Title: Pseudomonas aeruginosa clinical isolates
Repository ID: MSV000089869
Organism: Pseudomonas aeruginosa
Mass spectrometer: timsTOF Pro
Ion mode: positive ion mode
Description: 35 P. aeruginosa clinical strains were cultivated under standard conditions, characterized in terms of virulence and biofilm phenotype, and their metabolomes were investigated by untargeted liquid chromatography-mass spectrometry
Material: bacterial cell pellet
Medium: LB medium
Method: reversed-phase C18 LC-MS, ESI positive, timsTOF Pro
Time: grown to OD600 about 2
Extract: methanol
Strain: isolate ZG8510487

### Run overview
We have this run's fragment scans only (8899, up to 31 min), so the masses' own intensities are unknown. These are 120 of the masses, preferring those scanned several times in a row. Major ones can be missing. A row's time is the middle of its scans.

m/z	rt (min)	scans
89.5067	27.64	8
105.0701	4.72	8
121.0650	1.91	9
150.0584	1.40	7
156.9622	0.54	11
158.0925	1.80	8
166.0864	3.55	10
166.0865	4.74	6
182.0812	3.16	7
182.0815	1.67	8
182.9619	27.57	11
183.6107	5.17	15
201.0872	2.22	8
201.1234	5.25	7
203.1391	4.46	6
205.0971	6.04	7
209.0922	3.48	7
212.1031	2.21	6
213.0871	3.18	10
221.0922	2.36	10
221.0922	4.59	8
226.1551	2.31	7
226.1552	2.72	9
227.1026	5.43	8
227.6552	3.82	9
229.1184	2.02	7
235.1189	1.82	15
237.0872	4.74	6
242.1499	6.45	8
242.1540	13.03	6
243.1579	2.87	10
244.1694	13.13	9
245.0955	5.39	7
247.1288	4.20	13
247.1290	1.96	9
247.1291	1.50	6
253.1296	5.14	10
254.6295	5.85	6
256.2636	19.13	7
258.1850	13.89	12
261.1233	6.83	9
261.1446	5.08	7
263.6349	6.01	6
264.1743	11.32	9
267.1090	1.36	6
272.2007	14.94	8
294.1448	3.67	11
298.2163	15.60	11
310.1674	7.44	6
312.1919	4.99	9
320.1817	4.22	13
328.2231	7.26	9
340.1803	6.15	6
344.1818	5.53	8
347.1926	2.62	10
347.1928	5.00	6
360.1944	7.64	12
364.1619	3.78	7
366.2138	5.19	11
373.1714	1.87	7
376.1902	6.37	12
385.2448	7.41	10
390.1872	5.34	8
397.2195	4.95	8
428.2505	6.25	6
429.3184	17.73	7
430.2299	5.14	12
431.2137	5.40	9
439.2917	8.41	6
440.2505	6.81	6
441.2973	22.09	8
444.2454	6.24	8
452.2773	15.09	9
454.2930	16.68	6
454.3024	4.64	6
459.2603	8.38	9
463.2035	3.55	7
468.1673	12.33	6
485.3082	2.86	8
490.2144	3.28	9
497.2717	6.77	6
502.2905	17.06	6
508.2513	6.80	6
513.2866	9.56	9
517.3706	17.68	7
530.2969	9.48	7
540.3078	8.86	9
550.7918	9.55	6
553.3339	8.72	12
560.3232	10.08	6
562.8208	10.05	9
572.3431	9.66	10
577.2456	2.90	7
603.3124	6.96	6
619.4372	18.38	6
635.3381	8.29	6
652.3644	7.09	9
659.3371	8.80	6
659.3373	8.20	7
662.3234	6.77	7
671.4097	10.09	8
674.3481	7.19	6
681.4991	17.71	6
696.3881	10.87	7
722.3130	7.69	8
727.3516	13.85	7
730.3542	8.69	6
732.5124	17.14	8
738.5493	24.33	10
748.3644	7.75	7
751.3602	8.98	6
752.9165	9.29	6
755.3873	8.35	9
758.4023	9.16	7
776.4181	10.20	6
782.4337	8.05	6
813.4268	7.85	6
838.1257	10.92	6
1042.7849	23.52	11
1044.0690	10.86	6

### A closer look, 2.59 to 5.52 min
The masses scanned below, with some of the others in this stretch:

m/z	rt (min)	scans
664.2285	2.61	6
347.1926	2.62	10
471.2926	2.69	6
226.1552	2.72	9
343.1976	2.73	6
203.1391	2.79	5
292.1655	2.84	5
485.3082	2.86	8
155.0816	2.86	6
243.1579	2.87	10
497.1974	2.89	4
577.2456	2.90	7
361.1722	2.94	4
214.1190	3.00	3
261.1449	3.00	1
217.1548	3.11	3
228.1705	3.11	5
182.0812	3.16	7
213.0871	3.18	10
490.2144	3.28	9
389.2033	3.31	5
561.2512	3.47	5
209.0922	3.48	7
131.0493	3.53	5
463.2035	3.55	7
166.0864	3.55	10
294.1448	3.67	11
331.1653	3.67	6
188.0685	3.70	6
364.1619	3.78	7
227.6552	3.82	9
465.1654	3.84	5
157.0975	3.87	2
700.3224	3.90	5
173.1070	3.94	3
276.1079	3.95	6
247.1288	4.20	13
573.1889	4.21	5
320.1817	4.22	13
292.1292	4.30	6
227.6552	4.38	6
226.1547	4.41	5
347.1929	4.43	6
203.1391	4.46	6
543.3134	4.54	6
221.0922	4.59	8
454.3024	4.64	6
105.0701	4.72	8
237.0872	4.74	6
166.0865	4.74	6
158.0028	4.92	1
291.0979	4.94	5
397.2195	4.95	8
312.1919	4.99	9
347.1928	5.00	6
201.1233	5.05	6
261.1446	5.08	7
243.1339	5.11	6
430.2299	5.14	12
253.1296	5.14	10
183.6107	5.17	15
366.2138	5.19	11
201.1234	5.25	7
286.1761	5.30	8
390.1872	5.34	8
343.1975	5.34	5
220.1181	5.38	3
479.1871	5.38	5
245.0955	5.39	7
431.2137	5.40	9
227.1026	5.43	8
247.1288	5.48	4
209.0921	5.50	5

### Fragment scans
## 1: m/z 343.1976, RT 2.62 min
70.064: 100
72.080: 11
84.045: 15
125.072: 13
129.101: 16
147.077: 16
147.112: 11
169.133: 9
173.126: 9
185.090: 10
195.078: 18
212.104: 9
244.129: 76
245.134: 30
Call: C15H27N4O5+; most likely C15H26N4O5 as [M+H]+. No structure assigned. This scan alone may not settle the call.
Fragment ions: m/z 244.129 C10H18N3O4+; m/z 169.133 C9H17N2O+; m/z 147.077 C5H11N2O3+; m/z 125.072 C6H9N2O+; m/z 84.045 C4H6NO+; m/z 72.080 C4H10N+; m/z 70.064 C4H8N+
Candidates for C15H26N4O5 [M+H]+, with the chance of each: Val-Pro-Gln, CC(C)C(N)C(=O)N1CCCC1C(=O)NC(CCC(N)=O)C(=O)O (0.48); other (0.52)

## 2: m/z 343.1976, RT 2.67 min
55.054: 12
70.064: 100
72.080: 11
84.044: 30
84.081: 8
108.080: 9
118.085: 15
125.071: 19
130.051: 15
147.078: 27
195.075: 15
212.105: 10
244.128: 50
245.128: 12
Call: Best ion formula, uncertain: C15H27N4O5+.
Fragment ions: m/z 245.128 C14H17N2O2+; m/z 244.128 C10H18N3O4+; m/z 125.071 C6H9N2O+; m/z 108.080 C7H10N+; m/z 84.081 C5H10N+; m/z 84.044 C4H6NO+; m/z 70.064 C4H8N+; m/z 55.054 C4H7+
Candidates for C15H26N4O5 [M+H]+, with the chance of each: Val-Pro-Gln, CC(C)C(N)C(=O)N1CCCC1C(=O)NC(CCC(N)=O)C(=O)O (0.21); Pro-Val-Gln, CC(C)C(NC(=O)C1CCCN1)C(=O)NC(CCC(N)=O)C(=O)O (0.04); other (0.75)

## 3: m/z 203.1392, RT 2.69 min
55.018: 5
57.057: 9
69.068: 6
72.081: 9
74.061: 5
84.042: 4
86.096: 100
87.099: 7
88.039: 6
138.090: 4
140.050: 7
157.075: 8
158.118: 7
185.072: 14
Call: C9H19N2O3+; most likely C9H18N2O3 as [M+H]+. No structure assigned. Likely class: Carboxylic acids and derivatives.
Fragment ions: m/z 158.118 C8H16NO2+; m/z 138.090 C8H12NO+; m/z 88.039 C3H6NO2+; m/z 86.096 C5H12N+; m/z 74.061 C3H8NO+; m/z 72.081 C4H10N+; m/z 55.018 C3H3O+
Candidates for C9H18N2O3 [M+H]+, with the chance of each: Leu-ala, CC(C)CC(N)C(=O)NC(C)C(=O)O (0.14); Ala-Ile, CCC(C)C(NC(=O)C(C)N)C(=O)O (0.05); H-ile-ala-oh, CCC(C)C(N)C(=O)NC(C)C(=O)O (0.04); other (0.77)

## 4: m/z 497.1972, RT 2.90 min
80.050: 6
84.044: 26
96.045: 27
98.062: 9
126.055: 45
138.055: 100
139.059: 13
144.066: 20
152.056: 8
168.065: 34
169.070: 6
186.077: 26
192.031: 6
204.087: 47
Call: [M+H]+ of C19H32N2O13; probably (NAG)(NAM)-None, CC(=O)NC1C(OC2C(CO)OC(O)C(NC(C)=O)C2OC(C)C(=O)O)OC(CO)C(O)C1O or a near isomer. Likely class: Organooxygen compounds.
Fragment ions: m/z 204.087 C8H14NO5+; m/z 186.077 C8H12NO4+; m/z 168.065 C8H10NO3+; m/z 152.056 C4H10NO5+; m/z 144.066 C6H10NO3+; m/z 138.055 C7H8NO2+; m/z 126.055 C6H8NO2+; m/z 96.045 C5H6NO+; m/z 84.044 C4H6NO+; m/z 80.050 C5H6N+
Candidates for C19H32N2O13 [M+H]+, with the chance of each: (NAG)(NAM)-None, CC(=O)NC1C(OC2C(CO)OC(O)C(NC(C)=O)C2OC(C)C(=O)O)OC(CO)C(O)C1O (0.14); beta-MurNAc-(1->4)-GlcpNAc, CC(=O)NC1C(O)OC(CO)C(OC2OC(CO)C(O)C(OC(C)C(=O)O)C2NC(C)=O)C1O (0.14); other (0.72)

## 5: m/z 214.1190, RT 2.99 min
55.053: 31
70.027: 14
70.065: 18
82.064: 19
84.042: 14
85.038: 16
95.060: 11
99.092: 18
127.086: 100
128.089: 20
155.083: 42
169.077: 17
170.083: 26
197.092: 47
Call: The ion is C9H16N3O3+. This scan alone may not settle the call.
Fragment ions: m/z 197.092 C9H13N2O3+; m/z 127.086 C6H11N2O+; m/z 99.092 C5H11N2+; m/z 95.060 C5H7N2+; m/z 82.064 C5H8N+; m/z 70.065 C4H8N+
Candidates for C9H15N3O3 [M+H]+, with the chance of each: 2-[(2S,5S)-3,6-dioxo-5-propan-2-ylpiperazin-2-yl]acetamide, CC(C)C1NC(=O)C(CC(N)=O)NC1=O (in silico) (0.15); 3-amino-4-[(2S)-2-formylpyrrolidin-1-yl]-4-oxobutanamide, NC(=O)CC(N)C(=O)N1CCCC1C=O (0.10); other (0.75)

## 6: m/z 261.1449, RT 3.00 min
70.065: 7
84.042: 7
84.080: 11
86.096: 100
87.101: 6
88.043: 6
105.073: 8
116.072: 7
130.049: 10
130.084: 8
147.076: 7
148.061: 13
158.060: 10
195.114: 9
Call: C11H21N2O5+; most likely C11H20N2O5 as [M+H]+. No structure assigned. Likely class: Carboxylic acids and derivatives.
Fragment ions: m/z 195.114 C10H15N2O2+; m/z 158.060 C10H8NO+; m/z 148.061 C5H10NO4+; m/z 147.076 C5H11N2O3+; m/z 86.096 C5H12N+; m/z 84.080 C5H10N+; m/z 70.065 C4H8N+

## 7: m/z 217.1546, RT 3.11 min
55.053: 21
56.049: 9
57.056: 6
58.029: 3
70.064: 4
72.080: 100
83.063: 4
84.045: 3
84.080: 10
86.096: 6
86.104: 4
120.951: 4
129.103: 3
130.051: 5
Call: C10H21N2O3+; most likely C10H20N2O3 as [M+H]+. No structure assigned. Likely class: Carboxylic acids and derivatives. This scan alone may not settle the call.
Fragment ions: m/z 130.051 C5H8NO3+; m/z 86.096 C5H12N+; m/z 72.080 C4H10N+; m/z 70.064 C4H8N+; m/z 56.049 C3H6N+
Candidates for C10H20N2O3 [M+H]+, with the chance of each: Valylvaline, CC(C)C(N)C(=O)NC(C(=O)O)C(C)C (0.16); 2-(2-aminopentanoylamino)-3-methylbutanoic acid, CCCC(N)C(=O)NC(C(=O)O)C(C)C (0.03); other (0.81)

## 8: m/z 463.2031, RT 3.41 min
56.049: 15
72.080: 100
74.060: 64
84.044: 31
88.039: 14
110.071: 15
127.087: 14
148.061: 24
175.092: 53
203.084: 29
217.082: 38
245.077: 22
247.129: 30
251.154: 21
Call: C18H31N4O10+; most likely C18H30N4O10 as [M+H]+. No structure assigned. Likely class: Polypeptides.
Fragment ions: m/z 251.154 C17H19N2+; m/z 247.129 C10H19N2O5+; m/z 245.077 C9H13N2O6+; m/z 217.082 C8H13N2O5+; m/z 148.061 C5H10NO4+; m/z 127.087 C6H11N2O+; m/z 110.071 C5H8N3+; m/z 88.039 C3H6NO2+; m/z 84.044 C4H6NO+; m/z 74.060 C3H8NO+; m/z 72.080 C4H10N+; m/z 56.049 C3H6N+

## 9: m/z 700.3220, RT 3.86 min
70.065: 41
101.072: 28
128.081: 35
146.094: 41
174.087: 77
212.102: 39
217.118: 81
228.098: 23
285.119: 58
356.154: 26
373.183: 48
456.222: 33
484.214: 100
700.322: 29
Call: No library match. Ranked ion formulas (unconfirmed): C39H46N3O9+ 0.26. Low-mass fragments fit 174.087 C6H12N3O3+, 128.081 C5H10N3O+, 70.065 C4H8N+.

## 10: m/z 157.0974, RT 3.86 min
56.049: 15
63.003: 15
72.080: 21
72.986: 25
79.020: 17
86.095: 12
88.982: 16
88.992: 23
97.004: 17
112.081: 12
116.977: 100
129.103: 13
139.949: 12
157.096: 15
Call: Best ion formula, uncertain: C7H13N2O2+. Much of the strong signal is not assigned to this ion.

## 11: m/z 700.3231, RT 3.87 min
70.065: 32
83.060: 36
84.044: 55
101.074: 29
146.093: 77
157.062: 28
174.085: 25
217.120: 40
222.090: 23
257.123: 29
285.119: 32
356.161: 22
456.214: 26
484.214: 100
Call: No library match. Ranked ion formulas (unconfirmed): C36H46F3N5O4P+ 0.26. Low-mass fragments fit 84.044 C4H6NO+, 83.060 C4H7N2+, 70.065 C4H8N+.

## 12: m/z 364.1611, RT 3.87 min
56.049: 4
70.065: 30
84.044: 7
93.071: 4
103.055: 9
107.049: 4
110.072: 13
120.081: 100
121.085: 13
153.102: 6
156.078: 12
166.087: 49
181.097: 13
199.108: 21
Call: C16H22N5O5+; most likely C16H21N5O5 as [M+H]+. No structure assigned. This scan alone may not settle the call.
Fragment ions: m/z 199.108 C9H15N2O3+; m/z 181.097 C9H13N2O2+; m/z 166.087 C9H12NO2+; m/z 156.078 C6H10N3O2+; m/z 153.102 C8H13N2O+; m/z 120.081 C8H10N+; m/z 110.072 C5H8N3+; m/z 103.055 C8H7+; m/z 84.044 C4H6NO+; m/z 70.065 C4H8N+
Candidates for C16H21N5O5 [M+H]+, with the chance of each: O=C1CCC(C(=O)N2CCCC2C(=O)NC(Cc2cnc[nH]2)C(=O)O)N1 (in silico) (0.08); C=C(NC(C)=O)C(=O)N1CCCC1C(=O)NC(Cc1cnc[nH]1)C(=O)O (in silico) (0.04); other (0.88)

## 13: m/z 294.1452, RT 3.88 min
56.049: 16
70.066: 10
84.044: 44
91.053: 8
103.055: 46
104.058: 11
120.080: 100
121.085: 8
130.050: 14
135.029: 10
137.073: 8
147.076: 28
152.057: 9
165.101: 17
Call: Tentatively Phe-Gln, NC(=O)CCC(NC(=O)C(N)Cc1ccccc1)C(=O)O or a related isomer (C14H19N3O4, [M+H]+). Likely class: Carboxylic acids and derivatives.
Fragment ions: m/z 147.076 C5H11N2O3+; m/z 130.050 C5H8NO3+; m/z 120.080 C8H10N+; m/z 103.055 C8H7+; m/z 84.044 C4H6NO+; m/z 70.066 C4H8N+; m/z 56.049 C3H6N+

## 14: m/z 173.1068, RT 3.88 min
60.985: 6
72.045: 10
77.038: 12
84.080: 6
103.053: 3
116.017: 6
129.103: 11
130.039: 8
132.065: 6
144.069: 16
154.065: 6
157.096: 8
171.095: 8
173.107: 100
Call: Best ion formula, uncertain: C11H13N2+. This scan alone may not settle the call.

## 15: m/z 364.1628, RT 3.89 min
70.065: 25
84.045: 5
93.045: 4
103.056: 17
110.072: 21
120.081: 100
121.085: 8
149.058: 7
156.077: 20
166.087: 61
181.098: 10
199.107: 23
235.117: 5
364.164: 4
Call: C16H22N5O5+; most likely C16H21N5O5 as [M+H]+. No structure assigned. This scan alone may not settle the call.
Fragment ions: m/z 364.164 C16H22N5O5+ (precursor); m/z 199.107 C9H15N2O3+; m/z 181.098 C9H13N2O2+; m/z 166.087 C9H12NO2+; m/z 156.077 C6H10N3O2+; m/z 120.081 C8H10N+; m/z 110.072 C5H8N3+; m/z 93.045 C5H5N2+; m/z 84.045 C4H6NO+; m/z 70.065 C4H8N+
Candidates for C16H21N5O5 [M+H]+, with the chance of each: O=C1CCC(C(=O)N2CCCC2C(=O)NC(Cc2cnc[nH]2)C(=O)O)N1 (in silico) (0.08); C=C(NC(C)=O)C(=O)N1CCCC1C(=O)NC(Cc1cnc[nH]1)C(=O)O (in silico) (0.04); other (0.88)

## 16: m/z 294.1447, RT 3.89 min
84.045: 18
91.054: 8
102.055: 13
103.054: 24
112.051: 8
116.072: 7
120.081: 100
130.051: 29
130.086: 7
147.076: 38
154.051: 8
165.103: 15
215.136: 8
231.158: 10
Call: Tentatively Phe-Gln, NC(=O)CCC(NC(=O)C(N)Cc1ccccc1)C(=O)O or a related isomer (C14H19N3O4, [M+H]+). Likely class: Carboxylic acids and derivatives.
Fragment ions: m/z 165.103 C9H13N2O+; m/z 147.076 C5H11N2O3+; m/z 130.086 C6H12NO2+; m/z 130.051 C5H8NO3+; m/z 120.081 C8H10N+; m/z 112.051 C4H6N3O+; m/z 103.054 C8H7+; m/z 102.055 C4H8NO2+; m/z 91.054 C7H7+; m/z 84.045 C4H6NO+

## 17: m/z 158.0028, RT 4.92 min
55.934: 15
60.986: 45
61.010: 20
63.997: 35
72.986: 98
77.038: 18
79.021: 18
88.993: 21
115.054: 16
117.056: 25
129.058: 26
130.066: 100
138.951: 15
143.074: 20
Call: Likely inorganic or metal-containing ion. This scan alone may not settle the call.

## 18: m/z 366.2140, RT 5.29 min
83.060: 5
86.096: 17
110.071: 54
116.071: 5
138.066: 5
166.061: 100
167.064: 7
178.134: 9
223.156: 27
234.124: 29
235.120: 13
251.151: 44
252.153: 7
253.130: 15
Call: C17H28N5O4+; most likely C17H27N5O4 as [M+H]+. No structure assigned.
Fragment ions: m/z 253.130 C11H17N4O3+; m/z 251.151 C12H19N4O2+; m/z 235.120 C11H15N4O2+; m/z 234.124 C12H16N3O2+; m/z 223.156 C11H19N4O+; m/z 178.134 C10H16N3+; m/z 166.061 C7H8N3O2+; m/z 138.066 C6H8N3O+; m/z 116.071 C5H10NO2+; m/z 110.071 C5H8N3+; m/z 86.096 C5H12N+; m/z 83.060 C4H7N2+
Candidates for C17H27N5O4 [M+H]+, with the chance of each: CC(C)CC(N)C(=O)NC(Cc1cnc[nH]1)C(=O)N1CCCC1C(=O)O (0.47); CCC(C)C(N)C(=O)NC(Cc1cnc[nH]1)C(=O)N1CCCC1C(=O)O (0.11); other (0.42)

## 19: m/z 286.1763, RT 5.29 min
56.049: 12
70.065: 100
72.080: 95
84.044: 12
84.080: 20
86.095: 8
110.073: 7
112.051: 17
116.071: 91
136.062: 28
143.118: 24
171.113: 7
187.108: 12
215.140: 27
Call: C13H24N3O4+; most likely C13H23N3O4 as [M+H]+. No structure assigned.
Fragment ions: m/z 187.108 C8H15N2O3+; m/z 171.113 C8H15N2O2+; m/z 143.118 C7H15N2O+; m/z 116.071 C5H10NO2+; m/z 112.051 C4H6N3O+; m/z 84.080 C5H10N+; m/z 84.044 C4H6NO+; m/z 72.080 C4H10N+; m/z 70.065 C4H8N+; m/z 56.049 C3H6N+
Candidates for C13H23N3O4 [M+H]+, with the chance of each: Val-Ala-Pro, CC(NC(=O)C(N)C(C)C)C(=O)N1CCCC1C(=O)O (0.41); other (0.59)

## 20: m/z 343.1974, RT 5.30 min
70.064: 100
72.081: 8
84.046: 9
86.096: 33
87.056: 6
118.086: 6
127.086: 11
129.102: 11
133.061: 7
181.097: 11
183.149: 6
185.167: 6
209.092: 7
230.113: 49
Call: C15H27N4O5+; most likely C15H26N4O5 as [M+H]+. No structure assigned.
Fragment ions: m/z 230.113 C9H16N3O4+; m/z 209.092 C10H13N2O3+; m/z 183.149 C10H19N2O+; m/z 181.097 C9H13N2O2+; m/z 133.061 C4H9N2O3+; m/z 129.102 C6H13N2O+; m/z 118.086 C5H12NO2+; m/z 87.056 C3H7N2O+; m/z 86.096 C5H12N+; m/z 72.081 C4H10N+; m/z 70.064 C4H8N+

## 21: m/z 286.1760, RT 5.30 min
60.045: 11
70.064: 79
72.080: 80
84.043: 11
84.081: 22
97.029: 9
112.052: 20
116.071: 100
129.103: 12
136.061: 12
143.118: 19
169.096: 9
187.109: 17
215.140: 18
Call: C13H24N3O4+; most likely C13H23N3O4 as [M+H]+. No structure assigned.
Fragment ions: m/z 215.140 C10H19N2O3+; m/z 143.118 C7H15N2O+; m/z 136.061 C4H10NO4+; m/z 129.103 C6H13N2O+; m/z 116.071 C5H10NO2+; m/z 97.029 C5H5O2+; m/z 84.081 C5H10N+; m/z 72.080 C4H10N+; m/z 70.064 C4H8N+; m/z 60.045 C2H6NO+
Candidates for C13H23N3O4 [M+H]+, with the chance of each: Val-Ala-Pro, CC(NC(=O)C(N)C(C)C)C(=O)N1CCCC1C(=O)O (0.41); other (0.59)

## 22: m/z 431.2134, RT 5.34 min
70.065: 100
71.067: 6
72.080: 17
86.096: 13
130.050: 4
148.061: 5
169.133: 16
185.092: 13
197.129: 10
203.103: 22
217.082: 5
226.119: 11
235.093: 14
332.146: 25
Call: C18H31N4O8+; most likely C18H30N4O8 as [M+H]+. No structure assigned. Likely class: Polypeptides.
Fragment ions: m/z 332.146 C13H22N3O7+; m/z 235.093 C8H15N2O6+; m/z 226.119 C10H16N3O3+; m/z 217.082 C8H13N2O5+; m/z 203.103 C8H15N2O4+; m/z 197.129 C10H17N2O2+; m/z 185.092 C8H13N2O3+; m/z 169.133 C9H17N2O+; m/z 148.061 C5H10NO4+; m/z 130.050 C5H8NO3+; m/z 86.096 C5H12N+; m/z 72.080 C4H10N+; m/z 70.065 C4H8N+
Candidates for C18H30N4O8 [M+H]+, with the chance of each: CC(C)C(N)C(=O)N1CCCC1C(=O)NC(CO)C(=O)NC(CCC(=O)O)C(=O)O (in silico) (0.20); other (0.80)

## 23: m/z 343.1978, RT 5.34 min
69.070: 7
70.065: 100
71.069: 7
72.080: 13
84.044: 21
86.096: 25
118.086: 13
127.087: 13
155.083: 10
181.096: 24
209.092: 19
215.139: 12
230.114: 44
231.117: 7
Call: C15H27N4O5+; most likely C15H26N4O5 as [M+H]+. No structure assigned.
Fragment ions: m/z 230.114 C9H16N3O4+; m/z 215.139 C10H19N2O3+; m/z 209.092 C10H13N2O3+; m/z 127.087 C6H11N2O+; m/z 118.086 C5H12NO2+; m/z 86.096 C5H12N+; m/z 84.044 C4H6NO+; m/z 72.080 C4H10N+; m/z 70.065 C4H8N+; m/z 69.070 C5H9+

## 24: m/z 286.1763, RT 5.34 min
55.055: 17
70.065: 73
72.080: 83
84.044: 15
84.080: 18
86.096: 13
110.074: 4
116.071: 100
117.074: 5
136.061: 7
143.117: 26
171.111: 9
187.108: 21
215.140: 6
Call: C13H24N3O4+; most likely C13H23N3O4 as [M+H]+. No structure assigned.
Fragment ions: m/z 215.140 C10H19N2O3+; m/z 187.108 C8H15N2O3+; m/z 143.117 C7H15N2O+; m/z 136.061 C4H10NO4+; m/z 116.071 C5H10NO2+; m/z 86.096 C5H12N+; m/z 84.080 C5H10N+; m/z 84.044 C4H6NO+; m/z 72.080 C4H10N+; m/z 70.065 C4H8N+; m/z 55.055 C4H7+
Candidates for C13H23N3O4 [M+H]+, with the chance of each: Val-Ala-Pro, CC(NC(=O)C(N)C(C)C)C(=O)N1CCCC1C(=O)O (0.41); other (0.59)

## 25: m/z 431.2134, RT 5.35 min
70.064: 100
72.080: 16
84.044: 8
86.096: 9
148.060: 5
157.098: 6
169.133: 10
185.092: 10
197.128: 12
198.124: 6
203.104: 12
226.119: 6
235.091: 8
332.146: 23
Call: C18H31N4O8+; most likely C18H30N4O8 as [M+H]+. No structure assigned. Likely class: Polypeptides.
Fragment ions: m/z 332.146 C13H22N3O7+; m/z 226.119 C10H16N3O3+; m/z 203.104 C8H15N2O4+; m/z 198.124 C9H16N3O2+; m/z 197.128 C10H17N2O2+; m/z 185.092 C8H13N2O3+; m/z 169.133 C9H17N2O+; m/z 157.098 C7H13N2O2+; m/z 148.060 C5H10NO4+; m/z 86.096 C5H12N+; m/z 84.044 C4H6NO+; m/z 72.080 C4H10N+; m/z 70.064 C4H8N+
Candidates for C18H30N4O8 [M+H]+, with the chance of each: CC(C)C(N)C(=O)N1CCCC1C(=O)NC(CO)C(=O)NC(CCC(=O)O)C(=O)O (in silico) (0.20); other (0.80)

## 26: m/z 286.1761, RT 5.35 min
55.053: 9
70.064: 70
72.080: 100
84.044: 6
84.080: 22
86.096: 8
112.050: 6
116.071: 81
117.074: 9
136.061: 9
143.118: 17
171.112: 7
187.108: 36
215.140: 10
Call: C13H24N3O4+; most likely C13H23N3O4 as [M+H]+. No structure assigned.
Fragment ions: m/z 215.140 C10H19N2O3+; m/z 187.108 C8H15N2O3+; m/z 143.118 C7H15N2O+; m/z 136.061 C4H10NO4+; m/z 116.071 C5H10NO2+; m/z 112.050 C4H6N3O+; m/z 86.096 C5H12N+; m/z 84.044 C4H6NO+; m/z 72.080 C4H10N+; m/z 70.064 C4H8N+
Candidates for C13H23N3O4 [M+H]+, with the chance of each: Val-Ala-Pro, CC(NC(=O)C(N)C(C)C)C(=O)N1CCCC1C(=O)O (0.41); other (0.59)

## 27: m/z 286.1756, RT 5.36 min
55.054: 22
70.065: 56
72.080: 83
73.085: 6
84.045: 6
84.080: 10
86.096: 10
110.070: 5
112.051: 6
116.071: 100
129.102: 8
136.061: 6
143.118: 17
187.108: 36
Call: C13H24N3O4+; most likely C13H23N3O4 as [M+H]+. No structure assigned.
Fragment ions: m/z 187.108 C8H15N2O3+; m/z 143.118 C7H15N2O+; m/z 136.061 C4H10NO4+; m/z 129.102 C6H13N2O+; m/z 116.071 C5H10NO2+; m/z 112.051 C4H6N3O+; m/z 86.096 C5H12N+; m/z 84.045 C4H6NO+; m/z 72.080 C4H10N+; m/z 70.065 C4H8N+; m/z 55.054 C4H7+
Candidates for C13H23N3O4 [M+H]+, with the chance of each: Val-Ala-Pro, CC(NC(=O)C(N)C(C)C)C(=O)N1CCCC1C(=O)O (0.41); other (0.59)

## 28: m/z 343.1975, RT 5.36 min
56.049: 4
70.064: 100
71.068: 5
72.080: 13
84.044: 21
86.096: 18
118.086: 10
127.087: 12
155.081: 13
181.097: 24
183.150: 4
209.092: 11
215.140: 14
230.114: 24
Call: C15H27N4O5+; most likely C15H26N4O5 as [M+H]+. No structure assigned.
Fragment ions: m/z 230.114 C9H16N3O4+; m/z 215.140 C10H19N2O3+; m/z 209.092 C10H13N2O3+; m/z 181.097 C9H13N2O2+; m/z 155.081 C7H11N2O2+; m/z 127.087 C6H11N2O+; m/z 118.086 C5H12NO2+; m/z 86.096 C5H12N+; m/z 84.044 C4H6NO+; m/z 72.080 C4H10N+; m/z 70.064 C4H8N+; m/z 56.049 C3H6N+

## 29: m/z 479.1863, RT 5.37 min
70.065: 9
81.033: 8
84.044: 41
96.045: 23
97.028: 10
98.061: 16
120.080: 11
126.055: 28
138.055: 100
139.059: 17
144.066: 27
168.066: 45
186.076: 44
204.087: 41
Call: [M+H-H2O]+ of C19H32N2O13; probably (NAG)(NAM)-None, CC(=O)NC1C(OC2C(CO)OC(O)C(NC(C)=O)C2OC(C)C(=O)O)OC(CO)C(O)C1O or a near isomer. Likely class: Organooxygen compounds.
Fragment ions: m/z 204.087 C8H14NO5+; m/z 186.076 C8H12NO4+; m/z 168.066 C8H10NO3+; m/z 144.066 C6H10NO3+; m/z 138.055 C7H8NO2+; m/z 126.055 C6H8NO2+; m/z 120.080 C8H10N+; m/z 98.061 C5H8NO+; m/z 97.028 C5H5O2+; m/z 96.045 C5H6NO+; m/z 84.044 C4H6NO+; m/z 81.033 C5H5O+; m/z 70.065 C4H8N+
Candidates, with the chance of each: (NAG)(NAM)-None, CC(=O)NC1C(OC2C(CO)OC(O)C(NC(C)=O)C2OC(C)C(=O)O)OC(CO)C(O)C1O as [M+H-H2O]+ (0.45); (NAG)(anNAM)-None, CC(=O)NC1C(OC2C3COC(O3)C(NC(C)=O)C2OC(C)C(=O)O)OC(CO)C(O)C1O as [M+H]+ (0.07); beta-MurNAc-(1->4)-GlcpNAc, CC(=O)NC1C(O)OC(CO)C(OC2OC(CO)C(O)C(OC(C)C(=O)O)C2NC(C)=O)C1O as [M+H-H2O]+ (0.07); CC(=O)NC1C(OC(=O)C(C)OC2C(O)C(CO)OC(O)C2NC(C)=O)OC(CO)C(O)C1O as [M+H-H2O]+ (0.03); other (0.38)

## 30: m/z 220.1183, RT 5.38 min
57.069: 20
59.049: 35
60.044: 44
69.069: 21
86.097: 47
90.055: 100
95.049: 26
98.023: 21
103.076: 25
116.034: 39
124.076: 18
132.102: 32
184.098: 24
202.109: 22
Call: [M+H]+ of C9H17NO5. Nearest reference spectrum pantothenic acid, OC(=O)CCNC(=O)C(O)C(C)(C)CO; the fit is partial, so an isomer is as likely. Belongs to Organic oxygen compounds > Organooxygen compounds.
Fragment ions: m/z 184.098 C9H14NO3+; m/z 124.076 C7H10NO+; m/z 116.034 C4H6NO3+; m/z 103.076 C5H11O2+; m/z 95.049 C6H7O+; m/z 90.055 C3H8NO2+; m/z 86.097 C5H12N+; m/z 69.069 C5H9+; m/z 59.049 C3H7O+; m/z 57.069 C4H9+

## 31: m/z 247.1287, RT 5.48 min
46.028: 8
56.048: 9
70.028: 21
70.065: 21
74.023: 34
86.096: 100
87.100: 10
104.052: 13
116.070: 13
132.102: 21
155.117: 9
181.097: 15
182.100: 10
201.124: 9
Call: Best ion formula, uncertain: C10H19N2O5+. This ion alone may not settle the call.
Fragment ions: m/z 201.124 C9H17N2O3+; m/z 181.097 C9H13N2O2+; m/z 132.102 C6H14NO2+; m/z 116.070 C5H10NO2+; m/z 86.096 C5H12N+; m/z 74.023 C2H4NO2+; m/z 70.065 C4H8N+; m/z 70.028 C3H4NO+; m/z 46.028 CH4NO+

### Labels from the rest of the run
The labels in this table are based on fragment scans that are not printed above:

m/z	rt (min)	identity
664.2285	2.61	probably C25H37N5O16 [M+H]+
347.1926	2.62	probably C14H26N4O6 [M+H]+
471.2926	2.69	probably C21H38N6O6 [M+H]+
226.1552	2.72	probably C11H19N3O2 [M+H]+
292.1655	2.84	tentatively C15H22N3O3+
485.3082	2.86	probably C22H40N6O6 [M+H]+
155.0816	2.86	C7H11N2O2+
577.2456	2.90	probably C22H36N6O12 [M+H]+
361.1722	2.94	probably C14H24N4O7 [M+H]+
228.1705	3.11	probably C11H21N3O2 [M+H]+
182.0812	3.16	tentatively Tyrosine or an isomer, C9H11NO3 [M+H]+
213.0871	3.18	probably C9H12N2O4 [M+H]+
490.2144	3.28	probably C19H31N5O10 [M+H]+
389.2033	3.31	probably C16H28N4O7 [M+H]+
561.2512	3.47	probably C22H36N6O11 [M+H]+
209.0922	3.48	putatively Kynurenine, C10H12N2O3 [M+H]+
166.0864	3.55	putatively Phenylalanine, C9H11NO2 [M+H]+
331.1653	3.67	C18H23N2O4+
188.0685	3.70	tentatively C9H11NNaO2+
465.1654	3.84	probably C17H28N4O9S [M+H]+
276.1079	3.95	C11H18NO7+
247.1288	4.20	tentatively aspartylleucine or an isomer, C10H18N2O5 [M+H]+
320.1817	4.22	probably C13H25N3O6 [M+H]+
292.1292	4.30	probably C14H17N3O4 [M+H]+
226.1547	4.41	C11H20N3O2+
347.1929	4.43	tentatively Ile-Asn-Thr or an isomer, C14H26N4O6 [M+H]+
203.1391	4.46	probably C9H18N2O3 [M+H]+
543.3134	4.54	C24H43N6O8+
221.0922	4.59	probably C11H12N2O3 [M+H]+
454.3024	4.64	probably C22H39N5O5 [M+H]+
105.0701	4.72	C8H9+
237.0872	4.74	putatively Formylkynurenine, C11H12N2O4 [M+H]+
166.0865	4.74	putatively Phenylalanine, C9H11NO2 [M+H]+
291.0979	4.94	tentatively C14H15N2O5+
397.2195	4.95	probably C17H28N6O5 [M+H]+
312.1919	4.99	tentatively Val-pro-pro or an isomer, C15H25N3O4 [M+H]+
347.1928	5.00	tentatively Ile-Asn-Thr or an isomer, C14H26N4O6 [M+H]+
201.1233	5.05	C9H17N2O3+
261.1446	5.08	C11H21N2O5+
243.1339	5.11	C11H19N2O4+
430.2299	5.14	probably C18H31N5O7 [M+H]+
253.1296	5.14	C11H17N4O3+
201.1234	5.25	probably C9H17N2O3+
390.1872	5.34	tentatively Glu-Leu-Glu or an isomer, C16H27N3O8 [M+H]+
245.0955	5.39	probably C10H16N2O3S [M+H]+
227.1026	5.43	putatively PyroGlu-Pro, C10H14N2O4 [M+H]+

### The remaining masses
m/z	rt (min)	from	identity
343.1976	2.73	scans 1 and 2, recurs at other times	probably C15H26N4O5 [M+H]+ (perhaps background, or a peak's tail)
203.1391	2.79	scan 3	probably C9H18N2O3 [M+H]+
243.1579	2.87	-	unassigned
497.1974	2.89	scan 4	likely (NAG)(NAM)-None or an isomer, C19H32N2O13 [M+H]+
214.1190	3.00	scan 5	probably C9H16N3O3+
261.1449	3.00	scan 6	probably C11H20N2O5 [M+H]+
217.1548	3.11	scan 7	probably C10H20N2O3 [M+H]+
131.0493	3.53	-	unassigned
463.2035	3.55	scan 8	probably C18H30N4O10 [M+H]+
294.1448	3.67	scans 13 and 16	tentatively Phe-Gln or an isomer, C14H19N3O4 [M+H]+
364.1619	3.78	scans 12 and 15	probably C16H21N5O5 [M+H]+
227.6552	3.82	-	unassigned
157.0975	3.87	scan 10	tentatively C7H13N2O2+ (the spectrum may be mixed)
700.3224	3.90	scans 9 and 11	unassigned
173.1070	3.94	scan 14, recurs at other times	tentatively C11H13N2+ (perhaps background, or a peak's tail)
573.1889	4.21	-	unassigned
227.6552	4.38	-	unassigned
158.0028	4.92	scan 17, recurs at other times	probably an inorganic or metal-containing ion (perhaps background, or a peak's tail)
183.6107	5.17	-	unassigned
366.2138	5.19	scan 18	probably C17H27N5O4 [M+H]+
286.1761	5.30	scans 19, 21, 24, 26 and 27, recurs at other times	probably C13H23N3O4 [M+H]+ (perhaps background, or a peak's tail)
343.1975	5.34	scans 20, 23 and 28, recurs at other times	probably C15H26N4O5 [M+H]+ (perhaps background, or a peak's tail)
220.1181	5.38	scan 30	tentatively pantothenic acid or an isomer, C9H17NO5 [M+H]+
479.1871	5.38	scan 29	likely (NAG)(NAM)-None or an isomer, C19H32N2O13 [M+H-H2O]+
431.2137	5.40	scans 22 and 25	probably C18H30N4O8 [M+H]+
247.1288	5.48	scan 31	tentatively C10H19N2O5+
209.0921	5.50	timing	probably [M+H-H2O]+ of the molecule that gives 227.1026 (putatively PyroGlu-Pro)

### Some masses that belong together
- At 5.43 min, 2 masses probably come from one molecule, putatively PyroGlu-Pro (C10H14N2O4): 227.1026 [M+H]+ and 209.0921 [M+H-H2O]+.